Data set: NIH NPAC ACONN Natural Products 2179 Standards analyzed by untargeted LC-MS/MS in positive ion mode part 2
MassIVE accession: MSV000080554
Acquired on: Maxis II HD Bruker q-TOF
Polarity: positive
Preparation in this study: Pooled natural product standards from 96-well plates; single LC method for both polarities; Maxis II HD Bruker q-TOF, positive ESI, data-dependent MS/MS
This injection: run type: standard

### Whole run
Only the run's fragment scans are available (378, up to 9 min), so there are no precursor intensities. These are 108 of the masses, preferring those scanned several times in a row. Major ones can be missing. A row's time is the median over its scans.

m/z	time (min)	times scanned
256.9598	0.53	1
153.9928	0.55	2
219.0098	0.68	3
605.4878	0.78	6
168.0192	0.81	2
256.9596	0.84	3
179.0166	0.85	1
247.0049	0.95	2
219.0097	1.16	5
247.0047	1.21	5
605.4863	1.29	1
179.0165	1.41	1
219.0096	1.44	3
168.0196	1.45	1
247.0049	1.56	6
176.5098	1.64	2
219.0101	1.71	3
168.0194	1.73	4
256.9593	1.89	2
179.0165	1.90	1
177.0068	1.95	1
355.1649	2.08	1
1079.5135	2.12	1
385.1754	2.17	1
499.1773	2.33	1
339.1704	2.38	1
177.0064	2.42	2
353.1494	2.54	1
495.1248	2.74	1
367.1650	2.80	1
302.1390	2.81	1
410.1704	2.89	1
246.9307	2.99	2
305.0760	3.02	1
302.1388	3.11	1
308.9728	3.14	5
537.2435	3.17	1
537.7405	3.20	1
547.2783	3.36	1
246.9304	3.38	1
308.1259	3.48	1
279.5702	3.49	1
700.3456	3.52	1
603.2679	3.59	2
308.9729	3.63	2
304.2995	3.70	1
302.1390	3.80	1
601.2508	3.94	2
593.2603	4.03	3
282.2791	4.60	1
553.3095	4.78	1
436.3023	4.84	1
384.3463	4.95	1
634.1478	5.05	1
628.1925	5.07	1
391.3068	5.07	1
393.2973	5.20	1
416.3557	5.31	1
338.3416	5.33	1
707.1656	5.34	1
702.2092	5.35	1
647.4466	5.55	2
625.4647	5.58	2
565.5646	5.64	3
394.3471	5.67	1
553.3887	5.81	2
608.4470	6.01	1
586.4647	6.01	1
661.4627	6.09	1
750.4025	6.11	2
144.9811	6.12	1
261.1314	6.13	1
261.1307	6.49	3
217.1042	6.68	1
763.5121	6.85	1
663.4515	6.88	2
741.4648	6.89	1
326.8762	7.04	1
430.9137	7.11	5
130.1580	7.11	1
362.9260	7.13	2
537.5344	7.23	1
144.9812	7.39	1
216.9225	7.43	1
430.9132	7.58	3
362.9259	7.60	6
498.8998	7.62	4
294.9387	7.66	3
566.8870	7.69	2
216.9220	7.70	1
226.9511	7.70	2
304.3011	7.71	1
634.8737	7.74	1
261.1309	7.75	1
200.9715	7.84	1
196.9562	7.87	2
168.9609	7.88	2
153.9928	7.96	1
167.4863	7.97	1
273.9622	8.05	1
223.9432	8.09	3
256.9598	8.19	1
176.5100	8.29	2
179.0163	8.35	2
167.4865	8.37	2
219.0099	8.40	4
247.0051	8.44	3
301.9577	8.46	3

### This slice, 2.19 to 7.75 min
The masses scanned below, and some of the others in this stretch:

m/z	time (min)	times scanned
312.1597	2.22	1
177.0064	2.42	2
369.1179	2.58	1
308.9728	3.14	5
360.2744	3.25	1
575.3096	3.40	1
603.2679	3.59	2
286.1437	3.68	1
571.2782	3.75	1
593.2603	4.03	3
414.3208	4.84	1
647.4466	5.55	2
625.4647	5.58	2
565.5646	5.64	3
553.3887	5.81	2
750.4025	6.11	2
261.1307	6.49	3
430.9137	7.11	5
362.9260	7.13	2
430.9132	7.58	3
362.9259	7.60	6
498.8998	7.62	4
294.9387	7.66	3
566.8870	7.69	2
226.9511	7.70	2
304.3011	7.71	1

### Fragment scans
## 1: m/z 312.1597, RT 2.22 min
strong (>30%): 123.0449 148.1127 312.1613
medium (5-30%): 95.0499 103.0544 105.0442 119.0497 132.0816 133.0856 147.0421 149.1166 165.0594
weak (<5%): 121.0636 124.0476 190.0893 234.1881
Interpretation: Assigned ions: 148.1127 C10H14N+, 123.0449 C7H7O2+, 119.0497 C8H7O+. The ion is C19H22NO3+.

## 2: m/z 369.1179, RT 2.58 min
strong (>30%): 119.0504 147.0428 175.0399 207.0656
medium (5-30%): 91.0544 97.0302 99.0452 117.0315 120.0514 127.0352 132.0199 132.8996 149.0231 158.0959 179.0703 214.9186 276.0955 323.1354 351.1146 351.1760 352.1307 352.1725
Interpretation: Fragment formulas: 207.0656 C11H11O4+, 147.0428 C9H7O2+. The ion is C17H21O9+.
Possible structures for C17H22O10 [M+H-H2O]+ (probability): COc1cc(C=CC(=O)OC2C(O)C(O)OC(CO)C2O)cc(OC)c1O, p=6% | Sinapoylhexoside, COc1cc(C=CC(=O)OC2OC(CO)C(O)C(O)C2O)cc(OC)c1O, p=5% | COc1cc(C=CC(=O)OCC2OC(O)C(O)C(O)C2O)cc(OC)c1O, p=4% | something else, p=85%

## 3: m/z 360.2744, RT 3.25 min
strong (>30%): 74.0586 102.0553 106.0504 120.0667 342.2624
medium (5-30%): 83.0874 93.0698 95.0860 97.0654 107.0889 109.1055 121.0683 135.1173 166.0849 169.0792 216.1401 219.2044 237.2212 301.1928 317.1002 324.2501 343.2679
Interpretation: Fragments: 106.0504 C3H8NO3+, 102.0553 C4H8NO2+. Likely formula C19H37NO5 ([M+H]+, ion C19H38NO5+).
Possible structures for C19H37NO5 [M+H]+ (probability): 3-hydroxyhexadecanoyl serine, CCCCCCCCCCCCCC(O)CC(=O)NC(CO)C(=O)O (in silico), p=9% | CCCCCCCCCCCCC(O)CC(=O)NC(C(=O)O)C(C)O (in silico), p=4% | something else, p=87%

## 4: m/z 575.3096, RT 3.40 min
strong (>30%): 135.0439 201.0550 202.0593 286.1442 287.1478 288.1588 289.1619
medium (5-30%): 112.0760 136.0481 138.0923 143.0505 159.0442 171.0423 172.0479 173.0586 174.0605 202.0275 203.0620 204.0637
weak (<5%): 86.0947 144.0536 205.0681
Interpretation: Fragment formulas: 288.1588 C17H22NO3+, 287.1478 C14H23O6+, 286.1442 C17H20NO3+. The ion is C34H43N2O6+. Likely class: Benzodioxoles.

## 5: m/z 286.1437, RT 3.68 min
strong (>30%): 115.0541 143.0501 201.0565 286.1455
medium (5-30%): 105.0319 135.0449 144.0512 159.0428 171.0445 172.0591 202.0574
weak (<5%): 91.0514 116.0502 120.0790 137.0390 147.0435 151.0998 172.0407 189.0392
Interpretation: Peaks explained: 201.0565 C12H9O3+, 143.0501 C10H7O+, 115.0541 C9H7+. The ion is C17H20NO3+. Likely class: Benzodioxoles.

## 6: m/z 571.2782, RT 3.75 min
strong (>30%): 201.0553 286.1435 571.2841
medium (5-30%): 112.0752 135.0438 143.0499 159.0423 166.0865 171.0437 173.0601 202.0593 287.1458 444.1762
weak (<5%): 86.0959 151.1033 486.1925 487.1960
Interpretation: Assigned product ions: 286.1435 C17H20NO3+, 201.0553 C12H9O3+, 166.0865 C9H12NO2+, 112.0752 C6H10NO+. The ion is C34H39N2O6+. Likely class: Benzodioxoles.

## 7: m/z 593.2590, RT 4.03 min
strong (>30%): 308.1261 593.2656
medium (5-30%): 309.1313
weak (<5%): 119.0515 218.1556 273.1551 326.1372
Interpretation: The ion is C34H38N2NaO6+.

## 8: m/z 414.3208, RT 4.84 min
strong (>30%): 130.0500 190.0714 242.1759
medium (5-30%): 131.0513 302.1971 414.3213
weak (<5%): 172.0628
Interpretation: Fragment formulas: 302.1971 C15H28NO5+, 242.1759 C13H24NO3+, 190.0714 C7H12NO5+, 130.0500 C5H8NO3+. Likely formula C23H43NO5 ([M+H]+, ion C23H44NO5+).

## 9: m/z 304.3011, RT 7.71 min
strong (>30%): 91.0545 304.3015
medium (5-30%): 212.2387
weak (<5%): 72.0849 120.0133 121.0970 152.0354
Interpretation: Fragment formulas: 212.2387 C14H30N+, 91.0545 C7H7+. The ion is C21H38N+. Likely class: Benzene and substituted derivatives.

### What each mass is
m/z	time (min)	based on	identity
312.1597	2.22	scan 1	C19H22NO3+
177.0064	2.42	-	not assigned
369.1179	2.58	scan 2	C17H21O9+
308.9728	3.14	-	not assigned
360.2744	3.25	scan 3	probably C19H37NO5 [M+H]+
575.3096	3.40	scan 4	C34H43N2O6+
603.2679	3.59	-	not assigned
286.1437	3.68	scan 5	C17H20NO3+
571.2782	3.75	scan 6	C34H39N2O6+
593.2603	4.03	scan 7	C34H38N2NaO6+
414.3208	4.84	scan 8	probably C23H43NO5 [M+H]+
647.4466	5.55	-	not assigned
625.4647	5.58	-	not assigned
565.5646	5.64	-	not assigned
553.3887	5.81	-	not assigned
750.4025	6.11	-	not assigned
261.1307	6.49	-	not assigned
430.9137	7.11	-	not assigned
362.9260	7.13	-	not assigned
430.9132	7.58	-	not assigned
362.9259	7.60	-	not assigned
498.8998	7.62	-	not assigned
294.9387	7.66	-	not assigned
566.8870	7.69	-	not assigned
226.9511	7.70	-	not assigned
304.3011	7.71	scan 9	C21H38N+